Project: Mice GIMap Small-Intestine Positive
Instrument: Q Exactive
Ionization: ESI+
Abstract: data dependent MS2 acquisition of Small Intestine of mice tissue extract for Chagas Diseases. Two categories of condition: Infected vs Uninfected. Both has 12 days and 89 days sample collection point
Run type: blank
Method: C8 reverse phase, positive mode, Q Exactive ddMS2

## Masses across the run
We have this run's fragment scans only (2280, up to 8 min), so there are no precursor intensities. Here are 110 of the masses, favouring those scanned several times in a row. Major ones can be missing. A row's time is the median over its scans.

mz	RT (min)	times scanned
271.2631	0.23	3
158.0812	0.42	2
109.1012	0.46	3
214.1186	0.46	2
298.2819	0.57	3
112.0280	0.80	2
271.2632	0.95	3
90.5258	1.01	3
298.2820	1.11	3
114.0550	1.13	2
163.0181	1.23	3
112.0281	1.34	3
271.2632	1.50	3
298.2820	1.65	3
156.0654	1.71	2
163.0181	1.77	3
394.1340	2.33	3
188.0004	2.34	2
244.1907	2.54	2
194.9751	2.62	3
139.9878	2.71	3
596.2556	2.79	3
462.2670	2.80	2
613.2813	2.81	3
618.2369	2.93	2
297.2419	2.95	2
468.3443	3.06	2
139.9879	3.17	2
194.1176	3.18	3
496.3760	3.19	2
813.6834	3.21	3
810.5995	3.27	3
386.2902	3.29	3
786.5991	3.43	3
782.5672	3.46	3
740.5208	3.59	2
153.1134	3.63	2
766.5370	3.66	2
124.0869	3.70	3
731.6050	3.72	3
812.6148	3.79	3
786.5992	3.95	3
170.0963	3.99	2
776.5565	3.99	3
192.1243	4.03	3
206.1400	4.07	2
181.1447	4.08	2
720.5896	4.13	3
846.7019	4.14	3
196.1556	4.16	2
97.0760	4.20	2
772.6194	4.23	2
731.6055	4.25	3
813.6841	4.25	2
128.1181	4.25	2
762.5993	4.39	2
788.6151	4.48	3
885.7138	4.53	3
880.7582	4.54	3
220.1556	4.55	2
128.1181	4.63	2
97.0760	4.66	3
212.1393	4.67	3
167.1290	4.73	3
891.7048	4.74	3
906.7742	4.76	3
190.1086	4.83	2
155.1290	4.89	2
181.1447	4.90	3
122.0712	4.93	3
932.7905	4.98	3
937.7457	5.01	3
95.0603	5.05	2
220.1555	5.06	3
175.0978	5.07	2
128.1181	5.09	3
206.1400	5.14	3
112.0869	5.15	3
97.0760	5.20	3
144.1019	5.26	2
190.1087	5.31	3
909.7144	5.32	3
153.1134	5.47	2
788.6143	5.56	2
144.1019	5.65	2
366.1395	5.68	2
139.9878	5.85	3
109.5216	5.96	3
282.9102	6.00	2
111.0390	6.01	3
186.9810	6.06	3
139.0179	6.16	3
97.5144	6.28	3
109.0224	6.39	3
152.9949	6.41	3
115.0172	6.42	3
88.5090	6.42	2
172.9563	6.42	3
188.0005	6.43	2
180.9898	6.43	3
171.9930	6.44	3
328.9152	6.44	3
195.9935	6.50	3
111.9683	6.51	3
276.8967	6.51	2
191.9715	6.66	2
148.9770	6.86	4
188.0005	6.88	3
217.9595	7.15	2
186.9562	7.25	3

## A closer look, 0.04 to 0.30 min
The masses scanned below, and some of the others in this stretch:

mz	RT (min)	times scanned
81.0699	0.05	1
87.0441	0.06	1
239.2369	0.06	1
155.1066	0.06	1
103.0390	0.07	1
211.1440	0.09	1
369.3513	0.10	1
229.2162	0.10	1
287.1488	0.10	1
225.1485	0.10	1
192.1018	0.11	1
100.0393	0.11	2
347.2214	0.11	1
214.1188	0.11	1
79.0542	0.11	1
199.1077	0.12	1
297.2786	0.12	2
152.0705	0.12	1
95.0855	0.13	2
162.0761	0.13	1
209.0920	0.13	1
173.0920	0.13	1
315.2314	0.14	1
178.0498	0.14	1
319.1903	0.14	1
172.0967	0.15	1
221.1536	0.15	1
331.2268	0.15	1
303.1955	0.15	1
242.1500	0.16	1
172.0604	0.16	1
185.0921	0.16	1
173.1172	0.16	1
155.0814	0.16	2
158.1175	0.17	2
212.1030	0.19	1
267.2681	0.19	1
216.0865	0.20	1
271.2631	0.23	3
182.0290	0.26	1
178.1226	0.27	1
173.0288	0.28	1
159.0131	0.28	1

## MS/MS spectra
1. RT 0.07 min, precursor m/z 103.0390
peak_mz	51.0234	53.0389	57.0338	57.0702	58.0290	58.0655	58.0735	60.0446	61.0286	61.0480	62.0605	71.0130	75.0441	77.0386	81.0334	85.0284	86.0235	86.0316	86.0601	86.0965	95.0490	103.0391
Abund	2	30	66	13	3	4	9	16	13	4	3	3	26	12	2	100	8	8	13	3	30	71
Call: C4H7O3+; most likely C4H6O3 as [M+H]+. No structure assigned.
Ranked candidates for C4H6O3 [M+H]+:
  2-Oxobutyric acid, CCC(=O)C(=O)O, p=0.12
  3-hydroxy-2-methoxyprop-2-enal, COC(C=O)=CO, p=0.10
  Methyl pyruvate, COC(=O)C(C)=O, p=0.05
  Acetoacetic acid, CC(=O)CC(=O)O, p=0.04
  none of these, p=0.69
Annotated peaks:
  57.0338 = C3H5O+ (loss of CH2O2)
  61.0286 = C2H5O2+ (loss of C2H2O)
  75.0441 = C3H7O2+ (loss of CO)
  85.0284 = C4H5O2+ (loss of H2O)
  103.0391 = C4H7O3+ (precursor)

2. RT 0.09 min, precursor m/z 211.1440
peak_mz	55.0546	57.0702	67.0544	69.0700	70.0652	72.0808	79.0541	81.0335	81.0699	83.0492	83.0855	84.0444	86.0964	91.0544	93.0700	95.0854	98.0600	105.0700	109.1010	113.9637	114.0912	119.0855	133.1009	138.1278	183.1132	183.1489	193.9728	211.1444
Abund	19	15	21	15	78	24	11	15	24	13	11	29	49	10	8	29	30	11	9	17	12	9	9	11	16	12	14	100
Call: C11H19N2O2+; most likely C11H18N2O2 as [M+H]+. No structure assigned.
Ranked candidates for C11H18N2O2 [M+H]+:
  Cyclo(proline-leucine), CC(C)CC1NC(=O)C2CCCN2C1=O, p=0.32
  none of these, p=0.68
Annotated peaks:
  55.0546 = C4H7+ (loss of C7H12N2O2)
  57.0702 = C4H9+ (loss of C7H10N2O2)
  67.0544 = C5H7+ (loss of C6H12N2O2)
  69.0700 = C5H9+ (loss of C6H10N2O2)
  70.0652 = C4H8N+ (loss of C7H11NO2)
  72.0808 = C4H10N+ (loss of C7H9NO2)
  79.0541 = C6H7+ (loss of C5H12N2O2)
  81.0335 = C5H5O+ (loss of C6H14N2O)
  81.0699 = C6H9+ (loss of C5H10N2O2)
  83.0492 = C5H7O+ (loss of C6H12N2O)
  83.0855 = C6H11+ (loss of C5H8N2O2)
  84.0444 = C4H6NO+ (loss of C7H13NO)
  86.0964 = C5H12N+ (loss of C6H7NO2)
  91.0544 = C7H7+ (loss of C4H12N2O2)
  93.0700 = C7H9+ (loss of C4H10N2O2)
  95.0854 = C7H11+ (loss of C4H8N2O2)
  98.0600 = C5H8NO+ (loss of C6H11NO)
  105.0700 = C8H9+ (loss of C3H10N2O2)
  109.1010 = C8H13+ (loss of C3H6N2O2)
  114.0912 = C6H12NO+ (loss of C5H7NO)
  119.0855 = C9H11+ (loss of C2H8N2O2)
  133.1009 = C10H13+ (loss of CH6N2O2)
  138.1278 = C9H16N+ (loss of C2H3NO2)
  183.1132 = C9H15N2O2+ (loss of C2H4)
  183.1489 = C10H19N2O+ (loss of CO)
  211.1444 = C11H19N2O2+ (precursor)

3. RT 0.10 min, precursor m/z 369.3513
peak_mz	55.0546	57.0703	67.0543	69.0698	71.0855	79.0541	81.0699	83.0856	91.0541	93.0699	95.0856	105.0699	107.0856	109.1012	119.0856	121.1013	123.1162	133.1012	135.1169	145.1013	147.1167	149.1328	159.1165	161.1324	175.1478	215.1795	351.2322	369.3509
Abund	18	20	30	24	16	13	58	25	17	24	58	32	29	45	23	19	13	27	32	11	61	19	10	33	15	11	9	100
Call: Composition C27H45+; not identified further. Likely class: Steroids and steroid derivatives.
Annotated peaks:
  55.0546 = C4H7+
  57.0703 = C4H9+
  67.0543 = C5H7+
  69.0698 = C5H9+
  71.0855 = C5H11+
  79.0541 = C6H7+
  81.0699 = C6H9+
  83.0856 = C6H11+
  91.0541 = C7H7+
  93.0699 = C7H9+
  95.0856 = C7H11+
  105.0699 = C8H9+
  107.0856 = C8H11+
  109.1012 = C8H13+
  119.0856 = C9H11+
  121.1013 = C9H13+
  123.1162 = C9H15+
  133.1012 = C10H13+
  135.1169 = C10H15+
  145.1013 = C11H13+
  147.1167 = C11H15+
  149.1328 = C11H17+
  159.1165 = C12H15+
  161.1324 = C12H17+
  175.1478 = C13H19+ (loss of C14H26)
  215.1795 = C16H23+ (loss of C11H22)
  369.3509 = C27H45+ (precursor)

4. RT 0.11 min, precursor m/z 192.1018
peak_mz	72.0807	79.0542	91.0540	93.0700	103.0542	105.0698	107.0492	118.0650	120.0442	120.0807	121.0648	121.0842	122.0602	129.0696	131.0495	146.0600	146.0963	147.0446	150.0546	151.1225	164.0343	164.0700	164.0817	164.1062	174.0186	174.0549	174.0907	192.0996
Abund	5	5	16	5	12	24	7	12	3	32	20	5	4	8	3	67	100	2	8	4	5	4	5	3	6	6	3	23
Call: Composition C11H14NO2+; not identified further.
Annotated peaks:
  72.0807 = C4H10N+ (loss of C7H4O2)
  79.0542 = C6H7+ (loss of C5H7NO2)
  91.0540 = C7H7+ (loss of C4H7NO2)
  93.0700 = C7H9+ (loss of C4H5NO2)
  103.0542 = C8H7+ (loss of C3H7NO2)
  105.0698 = C8H9+ (loss of C3H5NO2)
  107.0492 = C7H7O+ (loss of C4H7NO)
  118.0650 = C8H8N+ (loss of C3H6O2)
  120.0807 = C8H10N+ (loss of C3H4O2)
  121.0648 = C8H9O+ (loss of C3H5NO)
  122.0602 = C7H8NO+ (loss of C4H6O)
  129.0696 = C10H9+ (loss of CH5NO2)
  146.0600 = C9H8NO+ (loss of C2H6O)
  146.0963 = C10H12N+ (loss of CH2O2)
  150.0546 = C8H8NO2+ (loss of C3H6)
  164.0700 = C9H10NO2+ (loss of C2H4)
  192.0996 = C11H14NO2+ (precursor)

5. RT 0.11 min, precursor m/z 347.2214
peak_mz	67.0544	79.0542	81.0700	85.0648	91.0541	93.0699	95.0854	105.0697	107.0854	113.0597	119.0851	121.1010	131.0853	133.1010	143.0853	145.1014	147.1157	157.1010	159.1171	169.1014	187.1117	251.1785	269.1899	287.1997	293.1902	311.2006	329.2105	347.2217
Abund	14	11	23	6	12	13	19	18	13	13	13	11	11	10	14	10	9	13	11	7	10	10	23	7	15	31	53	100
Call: Composition C21H31O4+; not identified further. Likely class: Steroids and steroid derivatives.
Ranked candidates for C21H30O4 [M+H]+:
  CC(=O)C1CCC2C3=CC(=O)C4CC(O)CCC4(C)C3C(O)CC12C, p=0.08
  CC(=O)C1CCC2C3C(=O)C=C4CC(O)CCC4(C)C3C(O)CC12C, p=0.07
  CC(=O)C1CCC2C3=CC(=O)C4CC(O)C(O)CC4(C)C3CCC12C, p=0.04
  CC(=O)C1(O)CCC2C3C(=O)C=C4CC(O)CCC4(C)C3CCC21C, p=0.04
  none of these, p=0.77
Annotated peaks:
  67.0544 = C5H7+
  79.0542 = C6H7+
  81.0700 = C6H9+
  85.0648 = C5H9O+
  91.0541 = C7H7+
  93.0699 = C7H9+
  95.0854 = C7H11+
  105.0697 = C8H9+
  107.0854 = C8H11+
  113.0597 = C6H9O2+
  119.0851 = C9H11+
  121.1010 = C9H13+
  131.0853 = C10H11+
  133.1010 = C10H13+
  143.0853 = C11H11+
  145.1014 = C11H13+
  157.1010 = C12H13+ (loss of C9H18O4)
  159.1171 = C12H15+ (loss of C9H16O4)
  169.1014 = C13H13+ (loss of C8H18O4)
  187.1117 = C13H15O+ (loss of C8H16O3)
  251.1785 = C19H23+
  269.1899 = C19H25O+ (loss of C2H6O3)
  287.1997 = C19H27O2+ (loss of C2H4O2)
  293.1902 = C21H25O+ (loss of 3 H2O)
  311.2006 = C21H27O2+ (loss of 2 H2O)
  329.2105 = C21H29O3+ (loss of H2O)
  347.2217 = C21H31O4+ (precursor)

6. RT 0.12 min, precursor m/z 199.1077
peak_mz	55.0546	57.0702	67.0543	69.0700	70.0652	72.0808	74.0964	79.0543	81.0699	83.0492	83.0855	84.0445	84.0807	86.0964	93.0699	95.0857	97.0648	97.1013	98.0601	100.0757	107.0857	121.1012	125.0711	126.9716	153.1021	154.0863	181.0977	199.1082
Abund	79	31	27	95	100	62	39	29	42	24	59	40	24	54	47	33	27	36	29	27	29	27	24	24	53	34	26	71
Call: Composition C9H15N2O3+; not identified further.
Annotated peaks:
  55.0546 = C4H7+ (loss of C5H8N2O3)
  57.0702 = C4H9+ (loss of C5H6N2O3)
  67.0543 = C5H7+ (loss of C4H8N2O3)
  69.0700 = C5H9+ (loss of C4H6N2O3)
  70.0652 = C4H8N+ (loss of C5H7NO3)
  72.0808 = C4H10N+ (loss of C5H5NO3)
  74.0964 = C4H12N+ (loss of C5H3NO3)
  79.0543 = C6H7+ (loss of C3H8N2O3)
  81.0699 = C6H9+ (loss of C3H6N2O3)
  83.0492 = C5H7O+ (loss of C4H8N2O2)
  83.0855 = C6H11+ (loss of C3H4N2O3)
  84.0445 = C4H6NO+ (loss of C5H9NO2)
  84.0807 = C5H10N+ (loss of C4H5NO3)
  86.0964 = C5H12N+ (loss of C4H3NO3)
  93.0699 = C7H9+ (loss of C2H6N2O3)
  95.0857 = C7H11+ (loss of C2H4N2O3)
  97.0648 = C6H9O+ (loss of C3H6N2O2)
  97.1013 = C7H13+ (loss of C2H2N2O3)
  98.0601 = C5H8NO+ (loss of C4H7NO2)
  100.0757 = C5H10NO+ (loss of C4H5NO2)
  107.0857 = C8H11+ (loss of CH4N2O3)
  125.0711 = C6H9N2O+ (loss of C3H6O2)
  153.1021 = C8H13N2O+ (loss of CH2O2)
  154.0863 = C8H12NO2+ (loss of CH3NO)
  181.0977 = C9H13N2O2+ (loss of H2O)
  199.1082 = C9H15N2O3+ (precursor)

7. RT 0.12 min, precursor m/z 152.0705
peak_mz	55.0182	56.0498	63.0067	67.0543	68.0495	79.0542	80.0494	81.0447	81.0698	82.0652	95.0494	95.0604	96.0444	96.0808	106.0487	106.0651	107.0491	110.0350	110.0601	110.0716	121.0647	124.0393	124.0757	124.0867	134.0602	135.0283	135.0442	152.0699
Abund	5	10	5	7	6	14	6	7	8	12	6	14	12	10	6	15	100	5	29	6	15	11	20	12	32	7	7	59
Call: Composition C8H10NO2+; not identified further.
Annotated peaks:
  55.0182 = C3H3O+ (loss of C5H7NO)
  56.0498 = C3H6N+ (loss of C5H4O2)
  67.0543 = C5H7+ (loss of C3H3NO2)
  68.0495 = C4H6N+ (loss of C4H4O2)
  79.0542 = C6H7+ (loss of C2H3NO2)
  80.0494 = C5H6N+ (loss of C3H4O2)
  81.0698 = C6H9+ (loss of C2HNO2)
  82.0652 = C5H8N+ (loss of C3H2O2)
  95.0494 = C6H7O+ (loss of C2H3NO)
  96.0444 = C5H6NO+ (loss of C3H4O)
  96.0808 = C6H10N+ (loss of C2O2)
  106.0651 = C7H8N+ (loss of CH2O2)
  107.0491 = C7H7O+ (loss of CH3NO)
  110.0601 = C6H8NO+ (loss of C2H2O)
  124.0393 = C6H6NO2+ (loss of C2H4)
  124.0757 = C7H10NO+ (loss of CO)
  134.0602 = C8H8NO+ (loss of H2O)
  135.0442 = C8H7O2+ (loss of NH3)
  152.0699 = C8H10NO2+ (precursor)

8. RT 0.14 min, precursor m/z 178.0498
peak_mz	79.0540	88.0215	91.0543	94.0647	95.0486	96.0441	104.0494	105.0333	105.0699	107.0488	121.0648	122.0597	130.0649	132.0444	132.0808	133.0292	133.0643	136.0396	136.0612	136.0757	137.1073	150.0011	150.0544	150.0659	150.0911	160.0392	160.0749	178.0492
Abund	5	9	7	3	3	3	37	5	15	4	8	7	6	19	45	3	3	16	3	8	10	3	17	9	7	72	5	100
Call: Composition C9H8NO3+; not identified further.
Annotated peaks:
  79.0540 = C6H7+ (loss of C3HNO3)
  91.0543 = C7H7+ (loss of C2HNO3)
  94.0647 = C6H8N+ (loss of C3O3)
  95.0486 = C6H7O+ (loss of C3HNO2)
  96.0441 = C5H6NO+ (loss of C4H2O2)
  104.0494 = C7H6N+ (loss of C2H2O3)
  105.0333 = C7H5O+ (loss of C2H3NO2)
  107.0488 = C7H7O+ (loss of C2HNO2)
  122.0597 = C7H8NO+ (loss of C2O2)
  132.0444 = C8H6NO+ (loss of CH2O2)
  133.0292 = C8H5O2+ (loss of CH3NO)
  136.0396 = C7H6NO2+ (loss of C2H2O)
  150.0544 = C8H8NO2+ (loss of CO)
  160.0392 = C9H6NO2+ (loss of H2O)
  178.0492 = C9H8NO3+ (precursor)

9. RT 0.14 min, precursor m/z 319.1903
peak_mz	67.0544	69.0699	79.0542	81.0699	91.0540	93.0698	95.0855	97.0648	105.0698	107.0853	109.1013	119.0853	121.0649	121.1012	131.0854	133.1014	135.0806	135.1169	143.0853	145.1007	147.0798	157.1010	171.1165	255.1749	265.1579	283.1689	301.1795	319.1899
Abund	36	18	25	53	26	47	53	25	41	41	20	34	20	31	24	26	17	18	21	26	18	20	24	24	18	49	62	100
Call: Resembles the [M+H-H2O]+ spectrum of Gitoxigenin (CC12CCC(O)CC1CCC1C2CCC2(C)C(C3=CC(=O)OC3)C(O)CC12O, m/z 373.2373); the precursor differs by -C4H6. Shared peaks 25, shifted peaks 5. That gives C19H27O4+. The formula is firmer than the structure.
Annotated peaks:
  67.0544 = C5H7+
  79.0542 = C6H7+
  81.0699 = C6H9+
  91.0540 = C7H7+
  93.0698 = C7H9+
  95.0855 = C7H11+
  105.0698 = C8H9+
  107.0853 = C8H11+
  109.1013 = C8H13+
  119.0853 = C9H11+
  121.0649 = C8H9O+ (loss of C11H18O3)
  121.1012 = C9H13+ (loss of C10H14O4)
  131.0854 = C10H11+ (loss of C9H16O4)
  133.1014 = C10H13+ (loss of C9H14O4)
  135.1169 = C10H15+ (loss of C9H12O4)
  143.0853 = C11H11+ (loss of C8H16O4)
  145.1007 = C11H13+ (loss of C8H14O4)
  157.1010 = C12H13+ (loss of C7H14O4)
  171.1165 = C13H15+ (loss of C6H12O4)
  255.1749 = C18H23O+ (loss of CH2O2 + H2O)
  265.1579 = C19H21O+ (loss of 3 H2O)
  283.1689 = C19H23O2+ (loss of 2 H2O)
  301.1795 = C19H25O3+ (loss of H2O)
  319.1899 = C19H27O4+ (precursor)

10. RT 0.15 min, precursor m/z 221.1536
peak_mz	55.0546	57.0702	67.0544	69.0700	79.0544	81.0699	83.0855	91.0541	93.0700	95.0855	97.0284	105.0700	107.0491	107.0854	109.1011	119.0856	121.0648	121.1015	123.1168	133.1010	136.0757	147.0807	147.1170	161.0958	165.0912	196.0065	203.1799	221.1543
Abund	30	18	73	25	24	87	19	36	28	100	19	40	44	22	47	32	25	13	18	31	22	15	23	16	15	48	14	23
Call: Composition C14H21O2+; not identified further.
Annotated peaks:
  55.0546 = C4H7+ (loss of C10H14O2)
  57.0702 = C4H9+ (loss of C10H12O2)
  67.0544 = C5H7+ (loss of C9H14O2)
  69.0700 = C5H9+ (loss of C9H12O2)
  79.0544 = C6H7+ (loss of C8H14O2)
  81.0699 = C6H9+ (loss of C8H12O2)
  83.0855 = C6H11+ (loss of C8H10O2)
  91.0541 = C7H7+ (loss of C7H14O2)
  93.0700 = C7H9+ (loss of C7H12O2)
  95.0855 = C7H11+ (loss of C7H10O2)
  97.0284 = C5H5O2+ (loss of C9H16)
  105.0700 = C8H9+ (loss of C6H12O2)
  107.0491 = C7H7O+ (loss of C7H14O)
  107.0854 = C8H11+ (loss of C6H10O2)
  109.1011 = C8H13+ (loss of C6H8O2)
  119.0856 = C9H11+ (loss of C5H10O2)
  121.0648 = C8H9O+ (loss of C6H12O)
  121.1015 = C9H13+ (loss of C5H8O2)
  123.1168 = C9H15+ (loss of C5H6O2)
  133.1010 = C10H13+ (loss of C4H8O2)
  147.0807 = C10H11O+ (loss of C4H10O)
  147.1170 = C11H15+ (loss of C3H6O2)
  161.0958 = C11H13O+ (loss of C3H8O)
  165.0912 = C10H13O2+ (loss of C4H8)
  221.1543 = C14H21O2+ (precursor)

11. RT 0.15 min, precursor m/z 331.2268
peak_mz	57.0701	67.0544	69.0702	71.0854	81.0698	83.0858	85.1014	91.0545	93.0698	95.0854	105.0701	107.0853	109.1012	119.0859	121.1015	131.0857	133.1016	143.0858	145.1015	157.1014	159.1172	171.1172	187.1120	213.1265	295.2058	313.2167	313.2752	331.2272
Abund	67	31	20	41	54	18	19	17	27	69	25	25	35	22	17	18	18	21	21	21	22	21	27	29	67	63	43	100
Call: Composition C21H31O3+; not identified further. Likely class: Steroids and steroid derivatives.
Ranked candidates:
  CC(=O)C1(O)CCC2C3CCC4CC(O)CCC4(C)C3C(=O)CC21C as [M+H-H2O]+, p=0.15
  CC(=O)C1CCC2(O)C3CC=C4CC(O)CCC4(C)C3CC(O)C12C as [M+H-H2O]+, p=0.05
  CC12CCC(O)CC1CCC1C2C(O)CC2(C)C1CCC2(O)C(=O)CO as [M+H-2H2O]+, p=0.04
  none of these, p=0.76
Annotated peaks:
  57.0701 = C4H9+
  67.0544 = C5H7+
  69.0702 = C5H9+
  71.0854 = C5H11+
  81.0698 = C6H9+
  83.0858 = C6H11+
  85.1014 = C6H13+
  91.0545 = C7H7+
  93.0698 = C7H9+
  95.0854 = C7H11+
  105.0701 = C8H9+
  107.0853 = C8H11+
  109.1012 = C8H13+
  119.0859 = C9H11+
  121.1015 = C9H13+
  131.0857 = C10H11+
  133.1016 = C10H13+ (loss of C11H18O3)
  143.0858 = C11H11+ (loss of C10H20O3)
  145.1015 = C11H13+ (loss of C10H18O3)
  157.1014 = C12H13+ (loss of C9H18O3)
  159.1172 = C12H15+ (loss of C9H16O3)
  171.1172 = C13H15+ (loss of C8H16O3)
  187.1120 = C13H15O+ (loss of C8H16O2)
  213.1265 = C15H17O+ (loss of C6H14O2)
  295.2058 = C21H27O+ (loss of 2 H2O)
  313.2167 = C21H29O2+ (loss of H2O)
  331.2272 = C21H31O3+ (precursor)

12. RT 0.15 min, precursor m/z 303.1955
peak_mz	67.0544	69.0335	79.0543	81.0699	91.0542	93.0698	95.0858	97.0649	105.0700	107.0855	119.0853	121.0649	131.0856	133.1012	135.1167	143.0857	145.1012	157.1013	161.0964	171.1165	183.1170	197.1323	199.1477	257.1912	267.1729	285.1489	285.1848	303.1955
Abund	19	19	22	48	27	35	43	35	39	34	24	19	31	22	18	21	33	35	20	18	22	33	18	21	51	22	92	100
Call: Composition C19H27O3+; not identified further.
Ranked candidates for C19H26O3 [M+H]+:
  CC12CCC3C(CC(=O)C4CC(=O)CCC43C)C1CCC2=O, p=0.05
  CC12CCC3C(CC(=O)C45OC4CCCC35C)C1CCC2=O, p=0.05
  CC12CCC3C(CCC4CC(=O)C(=O)CC43C)C1CCC2=O, p=0.03
  none of these, p=0.87
Annotated peaks:
  67.0544 = C5H7+
  69.0335 = C4H5O+
  79.0543 = C6H7+
  81.0699 = C6H9+
  91.0542 = C7H7+
  93.0698 = C7H9+
  95.0858 = C7H11+
  97.0649 = C6H9O+
  105.0700 = C8H9+ (loss of C11H18O3)
  107.0855 = C8H11+ (loss of C11H16O3)
  119.0853 = C9H11+ (loss of C10H16O3)
  121.0649 = C8H9O+ (loss of C11H18O2)
  131.0856 = C10H11+ (loss of C9H16O3)
  133.1012 = C10H13+ (loss of C9H14O3)
  135.1167 = C10H15+ (loss of C9H12O3)
  143.0857 = C11H11+ (loss of C8H16O3)
  145.1012 = C11H13+ (loss of C8H14O3)
  157.1013 = C12H13+ (loss of C7H14O3)
  161.0964 = C11H13O+ (loss of C8H14O2)
  171.1165 = C13H15+ (loss of C6H12O3)
  183.1170 = C14H15+ (loss of C5H12O3)
  197.1323 = C15H17+ (loss of C4H10O3)
  199.1477 = C15H19+ (loss of C4H8O3)
  285.1848 = C19H25O2+ (loss of H2O)
  303.1955 = C19H27O3+ (precursor)

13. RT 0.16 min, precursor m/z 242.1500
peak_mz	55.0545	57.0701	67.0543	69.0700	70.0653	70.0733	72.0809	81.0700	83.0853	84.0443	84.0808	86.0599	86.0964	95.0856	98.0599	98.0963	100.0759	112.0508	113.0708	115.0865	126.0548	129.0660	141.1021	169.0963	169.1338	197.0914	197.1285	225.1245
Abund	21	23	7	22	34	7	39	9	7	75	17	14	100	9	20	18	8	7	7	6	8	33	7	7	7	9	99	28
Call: C11H20N3O3+; most likely C11H19N3O3 as [M+H]+. No structure assigned. Likely class: Carboxylic acids and derivatives.
Ranked candidates for C11H19N3O3 [M+H]+:
  CC(C)CC1NC(=O)C(CCC(N)=O)NC1=O, p=0.45
  3-(5-butan-2-yl-3,6-dioxopiperazin-2-yl)propanamide, CCC(C)C1NC(=O)C(CCC(N)=O)NC1=O (in silico), p=0.07
  none of these, p=0.48
Annotated peaks:
  55.0545 = C4H7+ (loss of C7H13N3O3)
  57.0701 = C4H9+ (loss of C7H11N3O3)
  67.0543 = C5H7+ (loss of C6H13N3O3)
  69.0700 = C5H9+ (loss of C6H11N3O3)
  70.0653 = C4H8N+ (loss of C7H12N2O3)
  72.0809 = C4H10N+ (loss of C7H10N2O3)
  81.0700 = C6H9+ (loss of C5H11N3O3)
  83.0853 = C6H11+ (loss of C5H9N3O3)
  84.0443 = C4H6NO+ (loss of C7H14N2O2)
  84.0808 = C5H10N+ (loss of C6H10N2O3)
  86.0599 = C4H8NO+ (loss of C7H12N2O2)
  86.0964 = C5H12N+ (loss of C6H8N2O3)
  95.0856 = C7H11+ (loss of C4H9N3O3)
  98.0599 = C5H8NO+ (loss of C6H12N2O2)
  98.0963 = C6H12N+ (loss of C5H8N2O3)
  100.0759 = C5H10NO+ (loss of C6H10N2O2)
  112.0508 = C4H6N3O+ (loss of C7H14O2)
  113.0708 = C5H9N2O+ (loss of C6H11NO2)
  115.0865 = C5H11N2O+ (loss of C6H9NO2)
  126.0548 = C6H8NO2+ (loss of C5H12N2O)
  129.0660 = C5H9N2O2+ (loss of C6H11NO)
  141.1021 = C7H13N2O+ (loss of C4H7NO2)
  169.0963 = C8H13N2O2+ (loss of C3H7NO)
  169.1338 = C9H17N2O+ (loss of C2H3NO2)
  197.0914 = C9H13N2O3+ (loss of C2H7N)
  197.1285 = C10H17N2O2+ (loss of CH3NO)

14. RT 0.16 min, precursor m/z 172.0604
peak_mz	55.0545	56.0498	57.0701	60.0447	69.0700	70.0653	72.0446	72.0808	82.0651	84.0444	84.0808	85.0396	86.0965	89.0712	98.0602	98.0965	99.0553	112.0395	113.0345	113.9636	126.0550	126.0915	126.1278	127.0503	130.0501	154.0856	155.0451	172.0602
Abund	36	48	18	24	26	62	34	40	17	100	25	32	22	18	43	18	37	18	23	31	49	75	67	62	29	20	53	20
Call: Composition C7H10NO4+; not identified further. Likely class: Carboxylic acids and derivatives.
Ranked candidates:
  N-acetyl-dl-glutamic acid, CC(=O)NC(CCC(=O)O)C(=O)O as [M+H-H2O]+, p=0.24
  2-(ethynylamino)pentanedioic acid, C#CNC(CCC(=O)O)C(=O)O as [M+H]+, p=0.06
  CC(=O)C(=O)NC(C(=O)O)C(C)O as [M+H-H2O]+ (in silico), p=0.04
  none of these, p=0.66
Annotated peaks:
  55.0545 = C4H7+ (loss of C3H3NO4)
  56.0498 = C3H6N+ (loss of C4H4O4)
  57.0701 = C4H9+ (loss of C3HNO4)
  60.0447 = C2H6NO+ (loss of C5H4O3)
  69.0700 = C5H9+ (loss of C2HNO4)
  70.0653 = C4H8N+ (loss of C3H2O4)
  72.0446 = C3H6NO+ (loss of C4H4O3)
  72.0808 = C4H10N+ (loss of C3O4)
  82.0651 = C5H8N+ (loss of C2H2O4)
  84.0444 = C4H6NO+ (loss of C3H4O3)
  84.0808 = C5H10N+ (loss of C2O4)
  98.0602 = C5H8NO+ (loss of C2H2O3)
  112.0395 = C5H6NO2+ (loss of C2H4O2)
  126.0550 = C6H8NO2+ (loss of CH2O2)
  130.0501 = C5H8NO3+ (loss of C2H2O)
  172.0602 = C7H10NO4+ (precursor)

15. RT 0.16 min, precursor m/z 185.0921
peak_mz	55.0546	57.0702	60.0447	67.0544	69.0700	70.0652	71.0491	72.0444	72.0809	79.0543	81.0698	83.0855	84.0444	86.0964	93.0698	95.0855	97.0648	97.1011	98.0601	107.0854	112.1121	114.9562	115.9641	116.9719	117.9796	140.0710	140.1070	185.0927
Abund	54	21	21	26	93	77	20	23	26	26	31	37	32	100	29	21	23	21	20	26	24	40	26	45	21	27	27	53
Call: Composition C8H13N2O3+; not identified further.
Annotated peaks:
  55.0546 = C4H7+ (loss of C4H6N2O3)
  57.0702 = C4H9+ (loss of C4H4N2O3)
  60.0447 = C2H6NO+ (loss of C6H7NO2)
  67.0544 = C5H7+ (loss of C3H6N2O3)
  69.0700 = C5H9+ (loss of C3H4N2O3)
  70.0652 = C4H8N+ (loss of C4H5NO3)
  71.0491 = C4H7O+ (loss of C4H6N2O2)
  72.0444 = C3H6NO+ (loss of C5H7NO2)
  72.0809 = C4H10N+ (loss of C4H3NO3)
  79.0543 = C6H7+ (loss of C2H6N2O3)
  81.0698 = C6H9+ (loss of C2H4N2O3)
  83.0855 = C6H11+ (loss of C2H2N2O3)
  84.0444 = C4H6NO+ (loss of C4H7NO2)
  86.0964 = C5H12N+ (loss of C3HNO3)
  93.0698 = C7H9+ (loss of CH4N2O3)
  95.0855 = C7H11+ (loss of CH2N2O3)
  97.0648 = C6H9O+ (loss of C2H4N2O2)
  97.1011 = C7H13+ (loss of CN2O3)
  98.0601 = C5H8NO+ (loss of C3H5NO2)
  140.0710 = C7H10NO2+ (loss of CH3NO)
  185.0927 = C8H13N2O3+ (precursor)

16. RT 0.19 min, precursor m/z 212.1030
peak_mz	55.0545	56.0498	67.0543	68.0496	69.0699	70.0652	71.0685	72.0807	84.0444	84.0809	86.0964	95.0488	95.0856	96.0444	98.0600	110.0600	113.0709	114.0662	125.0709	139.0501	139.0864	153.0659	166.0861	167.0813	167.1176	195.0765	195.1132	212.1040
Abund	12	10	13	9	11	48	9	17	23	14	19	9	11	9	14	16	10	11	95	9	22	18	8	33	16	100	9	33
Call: Composition C9H14N3O3+; not identified further.
Annotated peaks:
  55.0545 = C4H7+ (loss of C5H7N3O3)
  56.0498 = C3H6N+ (loss of C6H8N2O3)
  67.0543 = C5H7+ (loss of C4H7N3O3)
  68.0496 = C4H6N+ (loss of C5H8N2O3)
  69.0699 = C5H9+ (loss of C4H5N3O3)
  70.0652 = C4H8N+ (loss of C5H6N2O3)
  72.0807 = C4H10N+ (loss of C5H4N2O3)
  84.0444 = C4H6NO+ (loss of C5H8N2O2)
  84.0809 = C5H10N+ (loss of C4H4N2O3)
  86.0964 = C5H12N+ (loss of C4H2N2O3)
  95.0488 = C6H7O+ (loss of C3H7N3O2)
  95.0856 = C7H11+ (loss of C2H3N3O3)
  96.0444 = C5H6NO+ (loss of C4H8N2O2)
  98.0600 = C5H8NO+ (loss of C4H6N2O2)
  110.0600 = C6H8NO+ (loss of C3H6N2O2)
  113.0709 = C5H9N2O+ (loss of C4H5NO2)
  114.0662 = C4H8N3O+ (loss of C5H6O2)
  125.0709 = C6H9N2O+ (loss of C3H5NO2)
  139.0501 = C6H7N2O2+ (loss of C3H7NO)
  139.0864 = C7H11N2O+ (loss of C2H3NO2)
  153.0659 = C7H9N2O2+ (loss of C2H5NO)
  167.0813 = C8H11N2O2+ (loss of CH3NO)
  195.0765 = C9H11N2O3+ (loss of NH3)
  212.1040 = C9H14N3O3+ (precursor)

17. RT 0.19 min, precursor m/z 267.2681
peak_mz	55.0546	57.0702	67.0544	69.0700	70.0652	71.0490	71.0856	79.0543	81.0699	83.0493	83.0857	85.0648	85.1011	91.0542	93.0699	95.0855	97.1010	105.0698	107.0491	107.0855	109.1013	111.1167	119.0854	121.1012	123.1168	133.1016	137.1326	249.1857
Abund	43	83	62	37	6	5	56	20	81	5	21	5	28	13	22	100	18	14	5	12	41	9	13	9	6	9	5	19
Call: Composition C18H35O+; not identified further. Likely class: Fatty Acyls.
Annotated peaks:
  55.0546 = C4H7+
  57.0702 = C4H9+
  67.0544 = C5H7+
  69.0700 = C5H9+ (loss of C13H26O)
  71.0490 = C4H7O+ (loss of C14H28)
  71.0856 = C5H11+ (loss of C13H24O)
  79.0543 = C6H7+
  81.0699 = C6H9+ (loss of C12H26O)
  83.0493 = C5H7O+ (loss of C13H28)
  83.0857 = C6H11+ (loss of C12H24O)
  85.0648 = C5H9O+ (loss of C13H26)
  85.1011 = C6H13+ (loss of C12H22O)
  93.0699 = C7H9+
  95.0855 = C7H11+ (loss of C11H24O)
  97.1010 = C7H13+ (loss of C11H22O)
  107.0855 = C8H11+
  109.1013 = C8H13+ (loss of C10H22O)
  111.1167 = C8H15+ (loss of C10H20O)
  121.1012 = C9H13+
  123.1168 = C9H15+ (loss of C9H20O)
  137.1326 = C10H17+ (loss of C8H18O)

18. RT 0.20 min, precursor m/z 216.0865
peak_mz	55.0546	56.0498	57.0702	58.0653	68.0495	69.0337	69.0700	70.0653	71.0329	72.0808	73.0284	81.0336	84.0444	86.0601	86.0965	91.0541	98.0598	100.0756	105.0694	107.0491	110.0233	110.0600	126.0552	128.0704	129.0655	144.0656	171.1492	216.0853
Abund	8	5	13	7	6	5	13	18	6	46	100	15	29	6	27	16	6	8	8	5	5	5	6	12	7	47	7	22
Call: Composition C9H14NO5+; not identified further.
Annotated peaks:
  55.0546 = C4H7+ (loss of C5H7NO5)
  56.0498 = C3H6N+ (loss of C6H8O5)
  57.0702 = C4H9+ (loss of C5H5NO5)
  58.0653 = C3H8N+ (loss of C6H6O5)
  68.0495 = C4H6N+ (loss of C5H8O5)
  69.0337 = C4H5O+ (loss of C5H9NO4)
  69.0700 = C5H9+ (loss of C4H5NO5)
  70.0653 = C4H8N+ (loss of C5H6O5)
  72.0808 = C4H10N+ (loss of C5H4O5)
  73.0284 = C3H5O2+ (loss of C6H9NO3)
  81.0336 = C5H5O+ (loss of C4H9NO4)
  84.0444 = C4H6NO+ (loss of C5H8O4)
  86.0601 = C4H8NO+ (loss of C5H6O4)
  86.0965 = C5H12N+ (loss of C4H2O5)
  91.0541 = C7H7+ (loss of C2H7NO5)
  98.0598 = C5H8NO+ (loss of C4H6O4)
  100.0756 = C5H10NO+ (loss of C4H4O4)
  105.0694 = C8H9+ (loss of CH5NO5)
  107.0491 = C7H7O+ (loss of C2H7NO4)
  110.0233 = C5H4NO2+ (loss of C4H10O3)
  110.0600 = C6H8NO+ (loss of C3H6O4)
  126.0552 = C6H8NO2+ (loss of C3H6O3)
  128.0704 = C6H10NO2+ (loss of C3H4O3)
  144.0656 = C6H10NO3+ (loss of C3H4O2)
  216.0853 = C9H14NO5+ (precursor)

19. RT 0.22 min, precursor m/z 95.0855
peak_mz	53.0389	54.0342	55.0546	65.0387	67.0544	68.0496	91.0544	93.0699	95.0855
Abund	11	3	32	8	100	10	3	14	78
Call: Composition C7H11+; not identified further. Possibly formed in the source.
Annotated peaks:
  53.0389 = C4H5+ (loss of C3H6)
  55.0546 = C4H7+ (loss of C3H4)
  65.0387 = C5H5+ (loss of C2H6)
  67.0544 = C5H7+ (loss of C2H4)
  95.0855 = C7H11+ (precursor)

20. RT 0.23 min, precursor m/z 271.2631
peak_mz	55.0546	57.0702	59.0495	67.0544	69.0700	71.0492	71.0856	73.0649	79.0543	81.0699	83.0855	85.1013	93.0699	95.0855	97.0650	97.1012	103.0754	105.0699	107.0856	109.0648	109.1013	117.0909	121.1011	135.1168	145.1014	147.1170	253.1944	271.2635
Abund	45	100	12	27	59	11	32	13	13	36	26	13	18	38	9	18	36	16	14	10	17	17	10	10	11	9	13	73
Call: C17H35O2+; most likely C17H34O2 as [M+H]+. No structure assigned. Likely class: Fatty Acyls.
Annotated peaks:
  55.0546 = C4H7+
  57.0702 = C4H9+
  59.0495 = C3H7O+
  67.0544 = C5H7+
  69.0700 = C5H9+
  71.0492 = C4H7O+
  71.0856 = C5H11+
  73.0649 = C4H9O+ (loss of C13H26O)
  79.0543 = C6H7+
  81.0699 = C6H9+
  83.0855 = C6H11+ (loss of C11H24O2)
  85.1013 = C6H13+ (loss of C11H22O2)
  93.0699 = C7H9+
  95.0855 = C7H11+
  97.0650 = C6H9O+
  97.1012 = C7H13+ (loss of C10H22O2)
  103.0754 = C5H11O2+ (loss of C12H24)
  107.0856 = C8H11+
  109.1013 = C8H13+
  117.0909 = C6H13O2+ (loss of C11H22)
  121.1011 = C9H13+
  135.1168 = C10H15+
  271.2635 = C17H35O2+ (precursor)

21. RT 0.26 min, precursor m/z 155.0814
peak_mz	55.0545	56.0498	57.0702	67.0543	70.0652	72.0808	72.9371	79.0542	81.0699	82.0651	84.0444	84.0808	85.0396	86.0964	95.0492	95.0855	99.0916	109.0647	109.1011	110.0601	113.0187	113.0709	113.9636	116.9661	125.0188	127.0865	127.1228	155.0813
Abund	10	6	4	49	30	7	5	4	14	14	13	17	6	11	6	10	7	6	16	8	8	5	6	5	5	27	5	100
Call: Best ion formula, uncertain: C7H11N2O2+.
Annotated peaks:
  55.0545 = C4H7+ (loss of C3H4N2O2)
  56.0498 = C3H6N+ (loss of C4H5NO2)
  57.0702 = C4H9+ (loss of C3H2N2O2)
  67.0543 = C5H7+ (loss of C2H4N2O2)
  70.0652 = C4H8N+ (loss of C3H3NO2)
  72.0808 = C4H10N+ (loss of C3HNO2)
  79.0542 = C6H7+ (loss of CH4N2O2)
  81.0699 = C6H9+ (loss of CH2N2O2)
  82.0651 = C5H8N+ (loss of C2H3NO2)
  84.0444 = C4H6NO+ (loss of C3H5NO)
  84.0808 = C5H10N+ (loss of C2HNO2)
  85.0396 = C3H5N2O+ (loss of C4H6O)
  95.0492 = C6H7O+ (loss of CH4N2O)
  99.0916 = C5H11N2+ (loss of C2O2)
  110.0601 = C6H8NO+ (loss of CH3NO)
  113.0709 = C5H9N2O+ (loss of C2H2O)
  127.0865 = C6H11N2O+ (loss of CO)
  155.0813 = C7H11N2O2+ (precursor)

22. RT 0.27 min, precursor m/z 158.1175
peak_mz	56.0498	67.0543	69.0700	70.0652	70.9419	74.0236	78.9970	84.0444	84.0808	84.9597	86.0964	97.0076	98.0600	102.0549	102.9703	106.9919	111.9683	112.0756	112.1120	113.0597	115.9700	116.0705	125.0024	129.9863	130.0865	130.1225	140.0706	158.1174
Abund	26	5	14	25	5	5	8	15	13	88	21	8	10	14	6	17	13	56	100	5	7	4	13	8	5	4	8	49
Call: Composition C8H16NO2+; not identified further.
Annotated peaks:
  56.0498 = C3H6N+ (loss of C5H10O2)
  67.0543 = C5H7+ (loss of C3H9NO2)
  69.0700 = C5H9+ (loss of C3H7NO2)
  70.0652 = C4H8N+ (loss of C4H8O2)
  74.0236 = C2H4NO2+ (loss of C6H12)
  84.0444 = C4H6NO+ (loss of C4H10O)
  84.0808 = C5H10N+ (loss of C3H6O2)
  86.0964 = C5H12N+ (loss of C3H4O2)
  98.0600 = C5H8NO+ (loss of C3H8O)
  102.0549 = C4H8NO2+ (loss of C4H8)
  112.0756 = C6H10NO+ (loss of C2H6O)
  112.1120 = C7H14N+ (loss of CH2O2)
  113.0597 = C6H9O2+ (loss of C2H7N)
  116.0705 = C5H10NO2+ (loss of C3H6)
  130.0865 = C6H12NO2+ (loss of C2H4)
  130.1225 = C7H16NO+ (loss of CO)
  158.1174 = C8H16NO2+ (precursor)

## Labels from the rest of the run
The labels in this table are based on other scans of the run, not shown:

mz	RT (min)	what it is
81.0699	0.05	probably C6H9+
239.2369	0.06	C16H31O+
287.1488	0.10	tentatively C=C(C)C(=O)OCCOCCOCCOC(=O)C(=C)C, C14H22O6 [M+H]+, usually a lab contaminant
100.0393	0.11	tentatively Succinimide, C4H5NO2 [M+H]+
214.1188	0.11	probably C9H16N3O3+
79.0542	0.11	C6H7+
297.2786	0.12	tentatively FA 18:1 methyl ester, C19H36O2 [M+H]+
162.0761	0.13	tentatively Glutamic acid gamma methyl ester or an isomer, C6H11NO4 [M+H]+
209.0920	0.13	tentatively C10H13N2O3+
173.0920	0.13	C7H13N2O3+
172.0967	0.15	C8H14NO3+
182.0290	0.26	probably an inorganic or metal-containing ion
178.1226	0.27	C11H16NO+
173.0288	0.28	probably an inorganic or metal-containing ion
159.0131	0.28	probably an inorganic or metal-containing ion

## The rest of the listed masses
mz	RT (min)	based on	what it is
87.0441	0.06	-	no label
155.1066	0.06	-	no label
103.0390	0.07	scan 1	probably C4H6O3 [M+H]+
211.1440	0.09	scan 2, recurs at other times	probably C11H18N2O2 [M+H]+ (perhaps background, or a peak's tail)
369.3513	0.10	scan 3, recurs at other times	C27H45+ (perhaps background, or a peak's tail)
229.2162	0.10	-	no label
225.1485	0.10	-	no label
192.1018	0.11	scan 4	C11H14NO2+
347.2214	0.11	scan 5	C21H31O4+
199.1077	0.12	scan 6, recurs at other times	C9H15N2O3+ (perhaps background, or a peak's tail)
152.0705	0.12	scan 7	C8H10NO2+
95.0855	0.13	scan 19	C7H11+
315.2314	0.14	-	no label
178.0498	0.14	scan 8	C9H8NO3+
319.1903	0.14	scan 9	C19H27O4+
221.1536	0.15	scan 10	C14H21O2+
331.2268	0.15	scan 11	C21H31O3+
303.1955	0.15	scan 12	C19H27O3+
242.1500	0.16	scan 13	probably C11H19N3O3 [M+H]+
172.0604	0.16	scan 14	C7H10NO4+
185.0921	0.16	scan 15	C8H13N2O3+
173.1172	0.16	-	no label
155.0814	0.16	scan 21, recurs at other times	tentatively C7H11N2O2+ (perhaps background, or a peak's tail)
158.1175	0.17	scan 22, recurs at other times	C8H16NO2+ (perhaps background, or a peak's tail)
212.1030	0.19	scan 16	C9H14N3O3+
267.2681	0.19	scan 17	C18H35O+
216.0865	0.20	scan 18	C9H14NO5+
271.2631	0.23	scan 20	probably C17H34O2 [M+H]+